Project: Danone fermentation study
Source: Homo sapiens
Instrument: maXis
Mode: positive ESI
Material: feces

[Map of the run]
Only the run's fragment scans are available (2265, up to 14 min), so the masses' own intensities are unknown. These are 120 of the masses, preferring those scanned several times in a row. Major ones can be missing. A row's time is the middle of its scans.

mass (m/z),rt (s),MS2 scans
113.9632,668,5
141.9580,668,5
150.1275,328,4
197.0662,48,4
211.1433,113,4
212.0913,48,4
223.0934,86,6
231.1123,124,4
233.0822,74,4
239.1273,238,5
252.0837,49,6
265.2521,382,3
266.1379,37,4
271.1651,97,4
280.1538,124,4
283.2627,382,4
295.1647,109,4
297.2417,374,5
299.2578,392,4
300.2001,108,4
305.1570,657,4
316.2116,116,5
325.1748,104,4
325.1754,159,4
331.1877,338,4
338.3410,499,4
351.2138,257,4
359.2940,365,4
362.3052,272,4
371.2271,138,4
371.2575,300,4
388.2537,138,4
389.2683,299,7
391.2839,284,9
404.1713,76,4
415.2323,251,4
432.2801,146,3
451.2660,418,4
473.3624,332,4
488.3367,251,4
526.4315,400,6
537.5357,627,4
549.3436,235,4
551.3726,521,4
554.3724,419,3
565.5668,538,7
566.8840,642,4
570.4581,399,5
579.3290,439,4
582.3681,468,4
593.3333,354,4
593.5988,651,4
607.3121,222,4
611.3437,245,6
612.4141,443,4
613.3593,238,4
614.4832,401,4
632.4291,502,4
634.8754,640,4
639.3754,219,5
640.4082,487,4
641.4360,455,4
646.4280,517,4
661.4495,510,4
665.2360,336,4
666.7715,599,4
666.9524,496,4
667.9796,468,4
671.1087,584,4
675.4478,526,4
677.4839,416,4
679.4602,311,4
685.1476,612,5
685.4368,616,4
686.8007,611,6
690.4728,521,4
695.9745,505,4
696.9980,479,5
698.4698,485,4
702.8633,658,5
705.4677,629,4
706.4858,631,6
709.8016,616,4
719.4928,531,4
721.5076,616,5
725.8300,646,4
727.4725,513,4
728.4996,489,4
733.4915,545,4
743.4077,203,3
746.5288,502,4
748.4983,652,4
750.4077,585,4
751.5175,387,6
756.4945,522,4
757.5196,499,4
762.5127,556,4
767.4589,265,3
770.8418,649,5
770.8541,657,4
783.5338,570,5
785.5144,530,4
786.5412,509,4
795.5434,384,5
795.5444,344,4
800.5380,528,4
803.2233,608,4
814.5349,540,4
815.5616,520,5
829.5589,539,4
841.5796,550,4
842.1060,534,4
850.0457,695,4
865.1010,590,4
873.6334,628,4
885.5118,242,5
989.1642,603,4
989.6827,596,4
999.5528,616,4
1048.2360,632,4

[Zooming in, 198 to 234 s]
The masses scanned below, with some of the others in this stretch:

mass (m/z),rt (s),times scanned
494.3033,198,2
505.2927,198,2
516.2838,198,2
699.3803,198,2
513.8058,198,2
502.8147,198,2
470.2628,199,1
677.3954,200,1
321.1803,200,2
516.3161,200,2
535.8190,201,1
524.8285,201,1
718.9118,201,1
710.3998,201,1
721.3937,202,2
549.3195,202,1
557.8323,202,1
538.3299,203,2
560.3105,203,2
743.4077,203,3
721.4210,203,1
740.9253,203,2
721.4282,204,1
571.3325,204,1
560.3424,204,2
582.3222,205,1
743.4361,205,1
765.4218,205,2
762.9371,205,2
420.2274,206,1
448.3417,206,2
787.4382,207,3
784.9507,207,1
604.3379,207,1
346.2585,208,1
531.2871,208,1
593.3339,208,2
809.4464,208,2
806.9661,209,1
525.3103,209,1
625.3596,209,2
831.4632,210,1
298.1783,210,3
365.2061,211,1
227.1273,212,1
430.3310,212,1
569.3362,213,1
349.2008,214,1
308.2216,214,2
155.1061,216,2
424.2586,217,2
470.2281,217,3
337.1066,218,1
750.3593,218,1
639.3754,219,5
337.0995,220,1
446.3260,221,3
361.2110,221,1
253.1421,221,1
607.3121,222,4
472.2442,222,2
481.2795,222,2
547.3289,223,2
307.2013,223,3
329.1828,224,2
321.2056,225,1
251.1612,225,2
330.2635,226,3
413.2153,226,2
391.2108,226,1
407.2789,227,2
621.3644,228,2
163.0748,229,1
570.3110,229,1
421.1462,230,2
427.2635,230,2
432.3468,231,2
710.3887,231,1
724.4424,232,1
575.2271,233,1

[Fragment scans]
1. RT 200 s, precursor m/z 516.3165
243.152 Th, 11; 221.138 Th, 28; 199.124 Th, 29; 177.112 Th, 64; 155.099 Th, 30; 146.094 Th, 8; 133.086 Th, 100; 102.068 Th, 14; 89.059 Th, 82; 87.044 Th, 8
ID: Ion formula probably C26H46NO9+. This scan alone may not settle the call. Estimated probability 0.86.
Assigned peaks:
  87.044 C4H7O2+
  89.059 C4H9O2+
  133.086 C6H13O3+
  177.112 C8H17O4+
  221.138 C10H21O5+

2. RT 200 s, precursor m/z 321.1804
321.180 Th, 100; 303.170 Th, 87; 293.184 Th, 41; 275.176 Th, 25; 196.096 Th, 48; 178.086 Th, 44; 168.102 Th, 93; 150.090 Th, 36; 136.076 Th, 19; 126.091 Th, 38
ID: The ion is C17H25N2O4+. Estimated probability 1.00.
Assigned peaks:
  126.091 C7H12NO+
  136.076 C8H10NO+
  150.090 C9H12NO+
  168.102 C9H14NO2+
  178.086 C10H12NO2+
  196.096 C10H14NO3+
  275.176 C16H23N2O2+ loss of CH2O2
  293.184 C16H25N2O3+ loss of CO
  303.170 C17H23N2O3+ loss of H2O
  321.180 precursor

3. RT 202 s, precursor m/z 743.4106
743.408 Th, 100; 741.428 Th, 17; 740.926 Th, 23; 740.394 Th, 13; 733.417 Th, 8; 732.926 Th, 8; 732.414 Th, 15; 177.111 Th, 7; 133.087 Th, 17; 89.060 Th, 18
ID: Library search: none. No confident formula. Fragments with one fitting formula: 89.060 C4H9O2+.

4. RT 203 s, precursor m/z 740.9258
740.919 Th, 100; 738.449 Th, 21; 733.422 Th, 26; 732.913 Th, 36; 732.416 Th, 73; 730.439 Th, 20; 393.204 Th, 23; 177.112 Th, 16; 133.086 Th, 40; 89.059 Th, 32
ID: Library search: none. No confident formula. Fragments with one fitting formula: 133.086 C6H13O3+, 89.059 C4H9O2+.

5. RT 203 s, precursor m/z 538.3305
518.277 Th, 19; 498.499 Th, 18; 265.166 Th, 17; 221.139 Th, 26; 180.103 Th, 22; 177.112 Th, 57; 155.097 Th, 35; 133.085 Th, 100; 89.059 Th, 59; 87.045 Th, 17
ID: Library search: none. No confident formula. Fragments with one fitting formula: 87.045 C4H7O2+.

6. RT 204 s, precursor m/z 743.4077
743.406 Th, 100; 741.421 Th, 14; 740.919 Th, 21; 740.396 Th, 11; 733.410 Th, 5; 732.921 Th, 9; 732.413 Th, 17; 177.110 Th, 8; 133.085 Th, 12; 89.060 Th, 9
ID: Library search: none. No confident formula. Fragments with one fitting formula: 133.085 C6H13O3+, 89.060 C4H9O2+.

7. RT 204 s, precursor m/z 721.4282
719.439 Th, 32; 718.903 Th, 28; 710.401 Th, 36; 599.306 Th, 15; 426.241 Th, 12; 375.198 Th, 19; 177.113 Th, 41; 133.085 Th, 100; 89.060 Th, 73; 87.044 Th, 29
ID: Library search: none. No confident formula. Fragments with one fitting formula: 89.060 C4H9O2+, 87.044 C4H7O2+.

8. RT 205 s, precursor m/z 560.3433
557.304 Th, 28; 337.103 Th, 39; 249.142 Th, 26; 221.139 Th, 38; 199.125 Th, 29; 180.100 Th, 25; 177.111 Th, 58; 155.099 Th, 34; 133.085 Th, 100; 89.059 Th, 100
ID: Ion formula probably C28H50NO10+. This scan alone may not settle the call. Estimated probability 0.81.
Assigned peaks:
  89.059 C4H9O2+
  133.085 C6H13O3+
  177.111 C8H17O4+
  180.100 C10H14NO2+
  221.139 C13H19NO2+•

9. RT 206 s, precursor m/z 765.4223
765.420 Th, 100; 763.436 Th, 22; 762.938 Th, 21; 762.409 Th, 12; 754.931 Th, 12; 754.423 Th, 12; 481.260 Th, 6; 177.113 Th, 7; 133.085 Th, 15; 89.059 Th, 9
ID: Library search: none. No confident formula. Fragments with one fitting formula: 89.059 C4H9O2+.

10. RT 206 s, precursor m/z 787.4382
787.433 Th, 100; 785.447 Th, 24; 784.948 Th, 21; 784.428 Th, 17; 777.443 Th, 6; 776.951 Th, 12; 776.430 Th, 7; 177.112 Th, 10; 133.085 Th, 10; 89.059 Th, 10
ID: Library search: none. No confident formula. Fragments with one fitting formula: 133.085 C6H13O3+, 89.059 C4H9O2+.

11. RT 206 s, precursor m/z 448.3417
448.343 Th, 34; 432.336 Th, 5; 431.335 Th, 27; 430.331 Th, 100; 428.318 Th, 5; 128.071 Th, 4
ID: The ion is C27H46NO4+. This scan alone may not settle the call. Estimated probability 0.96.
Assigned peaks:
  430.331 C27H44NO3+ loss of H2O
  448.343 precursor

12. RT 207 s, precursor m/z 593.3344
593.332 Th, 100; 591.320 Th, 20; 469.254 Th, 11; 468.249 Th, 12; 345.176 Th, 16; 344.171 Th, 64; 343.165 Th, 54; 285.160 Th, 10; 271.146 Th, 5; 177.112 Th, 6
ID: Likely formula C33H44N4O6 ([M+H]+, ion C33H45N4O6+). Estimated probability 0.85.
Chance of each structure for C33H44N4O6 [M+H]+:
  12% CCC1=C(C)C(=O)NC1CC1=NC(=Cc2[nH]c(CC3NC(=O)C(CC)C3C)c(C)c2CCC(=O)O)C(CCC(=O)O)=C1C (in silico)
  4% CCC=C(C)C(Cc1[nH]c(C=C2N=C(CC3NC(=O)C(C)=C3CC)C(C)=C2CCC(=O)O)c(CCC(=O)O)c1C)NC=O
  84% other
Assigned peaks:
  271.146 C21H19+
  285.160 C17H21N2O2+
  343.165 C19H23N2O4+
  344.171 C19H24N2O4+•
  468.249 C26H34N3O5+
  469.254 C26H35N3O5+•
  593.332 precursor

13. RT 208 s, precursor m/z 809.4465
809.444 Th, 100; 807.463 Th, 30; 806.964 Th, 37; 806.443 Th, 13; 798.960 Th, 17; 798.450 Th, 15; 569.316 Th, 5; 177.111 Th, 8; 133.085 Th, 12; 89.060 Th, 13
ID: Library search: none. No confident formula. Fragments with one fitting formula: 89.060 C4H9O2+.

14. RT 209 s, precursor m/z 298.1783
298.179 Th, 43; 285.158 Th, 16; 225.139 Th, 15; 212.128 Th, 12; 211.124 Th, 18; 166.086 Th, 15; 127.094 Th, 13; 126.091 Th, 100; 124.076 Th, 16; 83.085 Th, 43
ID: Ion formula probably C17H25NNaO2+. This scan alone may not settle the call. Estimated probability 0.72.
Chance of each structure for C17H25NO2 [M+Na]+:
  13% Menthyl anthranilate, CC1CCC(C(C)C)C(OC(=O)c2ccccc2N)C1
  87% other
Assigned peaks:
  83.085 C6H11+
  124.076 C7H10NO+
  126.091 C7H12NO+
  166.086 C9H12NO2+
  298.179 precursor

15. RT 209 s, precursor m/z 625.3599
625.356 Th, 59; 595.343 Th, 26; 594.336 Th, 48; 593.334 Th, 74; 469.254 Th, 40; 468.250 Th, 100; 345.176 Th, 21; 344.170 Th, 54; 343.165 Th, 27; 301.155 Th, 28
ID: Likely formula C34H48N4O7 ([M+H]+, ion C34H49N4O7+). This scan alone may not settle the call. Estimated probability 0.90.
Assigned peaks:
  301.155 C20H19N3+•
  343.165 C19H23N2O4+
  344.170 C16H26NO7+
  345.176 C14H25N4O6+
  593.334 C33H45N4O6+ loss of CH4O
  594.336 C33H46N4O6+•
  625.356 precursor

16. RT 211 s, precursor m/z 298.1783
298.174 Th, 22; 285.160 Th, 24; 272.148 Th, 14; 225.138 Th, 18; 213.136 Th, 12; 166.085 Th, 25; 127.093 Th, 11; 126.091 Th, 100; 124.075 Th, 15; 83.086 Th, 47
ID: Ion formula probably C17H25NNaO2+. This scan alone may not settle the call. Estimated probability 0.72.
Chance of each structure for C17H25NO2 [M+Na]+:
  13% Menthyl anthranilate, CC1CCC(C(C)C)C(OC(=O)c2ccccc2N)C1
  87% other
Assigned peaks:
  83.086 C6H11+
  124.075 C7H10NO+
  126.091 C7H12NO+
  298.174 precursor

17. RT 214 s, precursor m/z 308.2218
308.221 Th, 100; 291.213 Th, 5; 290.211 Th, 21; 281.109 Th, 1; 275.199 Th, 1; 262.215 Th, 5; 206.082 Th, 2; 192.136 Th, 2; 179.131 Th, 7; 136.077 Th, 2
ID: Likely formula C18H29NO3 ([M+H]+, ion C18H30NO3+). This scan alone may not settle the call. Estimated probability 0.76.
Chance of each structure for C18H29NO3 [M+H]+:
  34% O=C(O)CC1(CN2CC3(CCCCC3)CC2=O)CCCCC1
  66% other
Assigned peaks:
  262.215 C17H28NO+ loss of CH2O2
  290.211 C18H28NO2+ loss of H2O
  308.221 precursor

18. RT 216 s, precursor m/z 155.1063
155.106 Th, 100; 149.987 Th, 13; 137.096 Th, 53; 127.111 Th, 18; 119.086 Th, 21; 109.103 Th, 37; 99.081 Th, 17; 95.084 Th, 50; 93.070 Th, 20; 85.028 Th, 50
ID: The ion is C9H15O2+. This scan alone may not settle the call.

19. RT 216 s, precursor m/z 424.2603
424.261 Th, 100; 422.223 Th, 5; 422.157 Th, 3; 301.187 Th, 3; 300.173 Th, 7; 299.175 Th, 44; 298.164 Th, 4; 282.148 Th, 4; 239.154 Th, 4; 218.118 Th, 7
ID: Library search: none. No confident formula.

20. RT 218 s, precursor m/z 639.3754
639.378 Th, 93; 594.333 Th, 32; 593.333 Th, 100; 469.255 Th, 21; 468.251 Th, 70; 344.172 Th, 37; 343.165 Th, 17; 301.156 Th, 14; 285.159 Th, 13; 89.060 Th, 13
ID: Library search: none. No confident formula. Mass differences fit C2H6O to 593.333. Fragments with one fitting formula: 89.060 C4H9O2+.

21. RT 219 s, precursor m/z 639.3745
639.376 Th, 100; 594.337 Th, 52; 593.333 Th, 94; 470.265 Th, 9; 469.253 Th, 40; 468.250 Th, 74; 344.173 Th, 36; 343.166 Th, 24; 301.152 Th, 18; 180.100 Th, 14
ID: Likely formula C35H50N4O7 ([M+H]+, ion C35H51N4O7+). Estimated probability 0.89.
Assigned peaks:
  180.100 C8H12N4O+•
  301.152 C14H23NO6+•
  343.166 C22H21N3O+•
  344.173 C22H22N3O+
  469.253 C26H35N3O5+•
  593.333 C33H45N4O6+ loss of C2H6O
  594.337 C33H46N4O6+•
  639.376 precursor

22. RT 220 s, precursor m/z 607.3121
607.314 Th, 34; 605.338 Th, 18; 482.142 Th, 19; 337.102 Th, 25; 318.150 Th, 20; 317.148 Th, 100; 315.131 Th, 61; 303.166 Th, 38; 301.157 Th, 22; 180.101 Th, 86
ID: Ion formula probably C33H43N4O7+. Estimated probability 0.57. Likely class: Tetrapyrroles and derivatives.
Assigned peaks:
  180.101 C10H14NO2+
  301.157 C22H21O+
  303.166 C12H23N4O5+
  315.131 C14H21NO7+•
  317.148 C17H21N2O4+
  337.102 C15H17N2O7+
  607.314 precursor

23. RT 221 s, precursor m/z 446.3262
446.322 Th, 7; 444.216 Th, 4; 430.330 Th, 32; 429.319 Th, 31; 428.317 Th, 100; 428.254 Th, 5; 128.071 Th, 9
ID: The ion is C27H44NO4+. This scan alone may not settle the call.

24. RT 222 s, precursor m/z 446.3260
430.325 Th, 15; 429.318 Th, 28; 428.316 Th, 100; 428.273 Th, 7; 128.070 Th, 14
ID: The ion is C27H44NO4+. This scan alone may not settle the call. Estimated probability 0.97.
Assigned peaks:
  128.070 C6H10NO2+
  428.316 C27H42NO3+ loss of H2O

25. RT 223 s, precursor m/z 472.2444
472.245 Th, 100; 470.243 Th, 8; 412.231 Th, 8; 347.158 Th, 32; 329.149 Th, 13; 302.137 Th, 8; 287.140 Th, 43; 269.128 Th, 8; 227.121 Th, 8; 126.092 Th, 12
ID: Likely formula C25H33N3O6 ([M+H]+, ion C25H34N3O6+). Estimated probability 0.86. Likely class: Tetrapyrroles and derivatives. This scan alone may not settle the call.
Assigned peaks:
  126.092 C7H12NO+
  269.128 C16H17N2O2+
  302.137 C17H20NO4+
  329.149 C18H21N2O4+
  347.158 C18H23N2O5+

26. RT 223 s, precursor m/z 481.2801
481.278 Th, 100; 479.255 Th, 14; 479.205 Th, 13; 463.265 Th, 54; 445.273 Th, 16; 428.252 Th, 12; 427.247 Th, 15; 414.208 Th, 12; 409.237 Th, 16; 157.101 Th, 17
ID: Ion formula probably C26H41O8+. This scan alone may not settle the call.

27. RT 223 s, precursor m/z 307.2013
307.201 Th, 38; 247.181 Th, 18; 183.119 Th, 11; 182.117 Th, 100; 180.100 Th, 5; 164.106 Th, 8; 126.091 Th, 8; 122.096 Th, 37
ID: Ion formula probably C17H27N2O3+. Estimated probability 0.51.
Assigned peaks:
  122.096 C8H12N+
  126.091 C7H12NO+
  164.106 C10H14NO+
  182.117 C10H16NO2+
  247.181 C15H23N2O+ loss of C2H4O2
  307.201 precursor

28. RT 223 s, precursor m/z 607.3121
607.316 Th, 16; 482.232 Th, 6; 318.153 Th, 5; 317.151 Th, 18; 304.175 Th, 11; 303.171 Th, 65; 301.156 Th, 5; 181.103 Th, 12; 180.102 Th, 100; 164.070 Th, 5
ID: Likely formula C33H42N4O7 ([M+H]+, ion C33H43N4O7+). Estimated probability 0.87. Likely class: Tetrapyrroles and derivatives.
Assigned peaks:
  164.070 C9H10NO2+
  180.102 C10H14NO2+
  303.171 C20H21N3+•
  482.232 C31H32NO4+
  607.316 precursor

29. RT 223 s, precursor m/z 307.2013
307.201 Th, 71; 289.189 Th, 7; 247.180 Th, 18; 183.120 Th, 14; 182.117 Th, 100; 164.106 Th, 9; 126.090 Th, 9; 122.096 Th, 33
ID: Ion formula probably C17H27N2O3+. Estimated probability 0.51.
Assigned peaks:
  122.096 C8H12N+
  126.090 C7H12NO+
  164.106 C10H14NO+
  182.117 C10H16NO2+
  247.180 C15H23N2O+ loss of C2H4O2
  289.189 C17H25N2O2+ loss of H2O
  307.201 precursor

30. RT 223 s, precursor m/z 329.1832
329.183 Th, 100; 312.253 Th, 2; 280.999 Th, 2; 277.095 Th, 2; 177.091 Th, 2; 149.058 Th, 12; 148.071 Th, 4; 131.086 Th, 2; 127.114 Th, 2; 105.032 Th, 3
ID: Ion formula probably C17H26N2NaO3+. Another ion of the same compound would help confirm this.

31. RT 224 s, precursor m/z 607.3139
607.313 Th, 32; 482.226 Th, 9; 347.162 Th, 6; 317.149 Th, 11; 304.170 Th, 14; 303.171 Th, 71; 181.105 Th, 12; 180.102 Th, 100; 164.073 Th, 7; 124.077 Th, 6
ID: Likely formula C33H42N4O7 ([M+H]+, ion C33H43N4O7+). Estimated probability 0.87. Likely class: Tetrapyrroles and derivatives.
Assigned peaks:
  180.102 C10H14NO2+
  303.171 C17H23N2O3+
  304.170 C21H22NO+
  317.149 C17H21N2O4+
  482.226 C26H32N3O6+
  607.313 precursor

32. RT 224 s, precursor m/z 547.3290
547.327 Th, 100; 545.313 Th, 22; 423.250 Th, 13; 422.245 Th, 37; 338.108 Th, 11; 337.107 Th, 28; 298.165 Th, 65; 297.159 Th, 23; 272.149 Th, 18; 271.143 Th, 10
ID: Ion formula probably C32H43N4O4+. This scan alone may not settle the call. Estimated probability 0.68.
Assigned peaks:
  271.143 C16H19N2O2+
  297.159 C18H21N2O2+
  298.165 C18H22N2O2+•
  422.245 C30H32NO+
  547.327 precursor

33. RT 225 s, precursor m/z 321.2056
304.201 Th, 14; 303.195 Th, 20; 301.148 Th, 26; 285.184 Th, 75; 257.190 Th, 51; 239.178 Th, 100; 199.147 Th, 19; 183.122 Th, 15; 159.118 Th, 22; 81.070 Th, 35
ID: The ion is C19H29O4+. Estimated probability 1.00.
Assigned peaks:
  81.070 C6H9+
  199.147 C15H19+
  239.178 C18H23+
  257.190 C18H25O+ loss of CH2O2 + H2O
  285.184 C19H25O2+ loss of 2 H2O
  303.195 C19H27O3+ loss of H2O
  304.201 C19H28O3+•

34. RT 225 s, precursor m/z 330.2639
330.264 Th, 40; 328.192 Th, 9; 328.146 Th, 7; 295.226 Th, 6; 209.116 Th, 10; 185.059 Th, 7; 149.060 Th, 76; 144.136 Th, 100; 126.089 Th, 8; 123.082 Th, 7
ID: Ion formula probably C18H36NO4+.

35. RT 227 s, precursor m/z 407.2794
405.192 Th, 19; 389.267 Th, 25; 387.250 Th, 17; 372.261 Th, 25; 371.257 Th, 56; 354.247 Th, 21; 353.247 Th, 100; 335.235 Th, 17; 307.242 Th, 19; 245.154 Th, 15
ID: The ion is C24H39O5+. This scan alone may not settle the call. Estimated probability 0.98.
Chance of each structure:
  7% 3-alpha-7-beta-12-keto, CC(CCC(=O)O)C1CCC2C3C(O)CC4CC(O)CCC4(C)C3CC(=O)C12C as [M+H]+
  7% 3alpha,12beta-Dihydroxy-11-oxo-5beta-cholan-24-oic Acid, CC(CCC(=O)O)C1CCC2C3CCC4CC(O)CCC4(C)C3C(=O)C(O)C12C as [M+H]+
  3% CC(CCC(=O)O)C1CCC2C3C(O)C(O)C4CC(O)CCC4(C)C3CC(O)C12C as [M+H-H2O]+
  3% 7-Ketodeoxycholic acid, CC(CCC(=O)O)C1CCC2C3C(=O)CC4CC(O)CCC4(C)C3CC(O)C12C as [M+H]+
  80% other
Assigned peaks:
  307.242 C23H31+
  335.235 C24H31O+
  353.247 C24H33O2+ loss of 3 H2O
  371.257 C24H35O3+ loss of 2 H2O
  389.267 C24H37O4+ loss of H2O

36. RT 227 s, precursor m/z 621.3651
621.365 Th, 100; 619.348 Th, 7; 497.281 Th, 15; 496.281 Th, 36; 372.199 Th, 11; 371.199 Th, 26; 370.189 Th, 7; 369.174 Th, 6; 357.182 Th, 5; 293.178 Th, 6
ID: The ion is C35H49N4O6+. Another ion of the same compound would help confirm this. Estimated probability 0.94.
Assigned peaks:
  369.174 C16H25N4O6+
  370.189 C24H24N3O+
  371.199 C26H27O2+
  372.199 C16H28N4O6+•
  497.281 C32H37N2O3+
  621.365 precursor

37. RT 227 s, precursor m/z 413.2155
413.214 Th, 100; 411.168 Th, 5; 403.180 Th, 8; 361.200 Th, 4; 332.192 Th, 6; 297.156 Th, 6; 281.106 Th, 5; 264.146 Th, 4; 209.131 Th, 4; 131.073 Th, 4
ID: Likely formula C20H30N4O4 ([M+Na]+, ion C20H30N4NaO4+). Another ion of the same compound would help confirm this. Estimated probability 0.72.
Assigned peaks:
  131.073 C9H9N+•
  209.131 C16H17+
  264.146 C15H19N3Na+
  297.156 C16H22N2NaO2+
  332.192 C16H27N3NaO3+ loss of C4H3NO
  413.214 precursor

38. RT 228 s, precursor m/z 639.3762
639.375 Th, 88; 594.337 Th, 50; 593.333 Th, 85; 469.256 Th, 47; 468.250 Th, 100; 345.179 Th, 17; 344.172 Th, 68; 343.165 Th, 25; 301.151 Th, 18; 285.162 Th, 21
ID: Likely formula C35H50N4O7 ([M+H]+, ion C35H51N4O7+). Estimated probability 0.89.
Assigned peaks:
  285.162 C22H21+
  343.165 C19H23N2O4+
  344.172 C19H24N2O4+•
  345.179 C19H25N2O4+
  593.333 C33H45N4O6+ loss of C2H6O
  594.337 C33H46N4O6+•
  639.375 precursor

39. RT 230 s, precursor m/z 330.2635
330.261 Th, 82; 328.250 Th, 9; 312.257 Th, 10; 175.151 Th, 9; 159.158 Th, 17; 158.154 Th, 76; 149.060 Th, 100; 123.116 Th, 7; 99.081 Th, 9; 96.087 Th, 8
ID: The ion is C18H36NO4+. Estimated probability 0.99.
Assigned peaks:
  99.081 C6H11O+
  123.116 C9H15+
  149.060 C9H9O2+
  158.154 C9H20NO+
  330.261 precursor

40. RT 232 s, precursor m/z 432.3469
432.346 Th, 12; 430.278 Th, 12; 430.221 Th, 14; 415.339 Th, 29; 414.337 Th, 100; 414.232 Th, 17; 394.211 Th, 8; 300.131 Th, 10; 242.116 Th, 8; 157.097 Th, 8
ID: The ion is C27H46NO3+. Estimated probability 0.98.
Assigned peaks:
  414.337 C27H44NO2+ loss of H2O
  432.346 precursor

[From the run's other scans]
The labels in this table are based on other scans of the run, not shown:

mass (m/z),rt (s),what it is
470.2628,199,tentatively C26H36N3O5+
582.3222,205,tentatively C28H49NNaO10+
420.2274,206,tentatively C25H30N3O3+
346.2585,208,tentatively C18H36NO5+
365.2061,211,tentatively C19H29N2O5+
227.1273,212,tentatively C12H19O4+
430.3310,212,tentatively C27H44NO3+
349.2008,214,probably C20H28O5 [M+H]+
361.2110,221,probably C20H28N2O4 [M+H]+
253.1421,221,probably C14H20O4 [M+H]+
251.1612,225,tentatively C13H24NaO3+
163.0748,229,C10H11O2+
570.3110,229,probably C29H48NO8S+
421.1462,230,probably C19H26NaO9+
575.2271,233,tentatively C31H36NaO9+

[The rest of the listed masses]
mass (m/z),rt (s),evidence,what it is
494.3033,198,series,"likely a PEG-type polymer or detergent, in a series with steps of C2H4O"
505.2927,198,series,"likely a PEG-type polymer or detergent, in a series with steps of C2H4O"
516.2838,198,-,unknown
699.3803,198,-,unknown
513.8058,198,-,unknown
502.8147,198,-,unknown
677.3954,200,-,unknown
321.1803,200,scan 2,C17H25N2O4+
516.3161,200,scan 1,"tentatively C26H46NO9+, in a PEG-type series, so probably a contaminant"
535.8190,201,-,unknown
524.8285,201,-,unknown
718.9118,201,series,"likely a PEG-type polymer or detergent, in a series with steps of C2H4O"
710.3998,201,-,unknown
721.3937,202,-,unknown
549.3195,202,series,"likely a PEG-type polymer or detergent, in a series with steps of C2H4O"
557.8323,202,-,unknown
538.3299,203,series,"likely a PEG-type polymer or detergent, in a series with steps of C2H4O"
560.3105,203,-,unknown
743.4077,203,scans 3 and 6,unknown
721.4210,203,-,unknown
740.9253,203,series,"likely a PEG-type polymer or detergent, in a series with steps of C2H4O"
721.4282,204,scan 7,unknown
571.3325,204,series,"likely a PEG-type polymer or detergent, in a series with steps of C2H4O"
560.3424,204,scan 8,"tentatively C28H50NO10+, in a PEG-type series, so probably a contaminant"
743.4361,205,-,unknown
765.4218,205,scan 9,unknown
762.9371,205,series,"likely a PEG-type polymer or detergent, in a series with steps of C2H4O"
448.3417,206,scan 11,probably C27H46NO4+
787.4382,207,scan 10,unknown
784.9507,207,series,"likely a PEG-type polymer or detergent, in a series with steps of C2H4O"
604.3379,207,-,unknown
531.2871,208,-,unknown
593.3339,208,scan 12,probably C33H44N4O6 [M+H]+
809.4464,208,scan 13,unknown
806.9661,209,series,"likely a PEG-type polymer or detergent, in a series with steps of C2H4O"
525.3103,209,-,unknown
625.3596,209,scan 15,probably C34H48N4O7 [M+H]+
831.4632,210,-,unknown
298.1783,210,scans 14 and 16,tentatively C17H25NNaO2+
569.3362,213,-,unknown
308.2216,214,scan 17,probably C18H29NO3 [M+H]+
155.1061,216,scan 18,probably C9H15O2+
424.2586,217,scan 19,unknown
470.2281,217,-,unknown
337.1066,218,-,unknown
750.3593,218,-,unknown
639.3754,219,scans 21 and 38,probably C35H50N4O7 [M+H]+
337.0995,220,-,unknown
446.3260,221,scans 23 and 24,probably C27H44NO4+
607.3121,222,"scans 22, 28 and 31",probably C33H42N4O7 [M+H]+
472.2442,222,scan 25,probably C25H33N3O6 [M+H]+
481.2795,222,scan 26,tentatively C26H41O8+
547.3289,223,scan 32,tentatively C32H43N4O4+
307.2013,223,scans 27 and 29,tentatively C17H27N2O3+
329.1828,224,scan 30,tentatively C17H26N2NaO3+
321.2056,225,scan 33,C19H29O4+
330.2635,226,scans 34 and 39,tentatively C18H36NO4+
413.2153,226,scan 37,probably C20H30N4O4 [M+Na]+
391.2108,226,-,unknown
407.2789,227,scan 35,probably C24H39O5+
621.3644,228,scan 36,probably C35H49N4O6+
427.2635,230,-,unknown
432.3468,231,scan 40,C27H46NO3+
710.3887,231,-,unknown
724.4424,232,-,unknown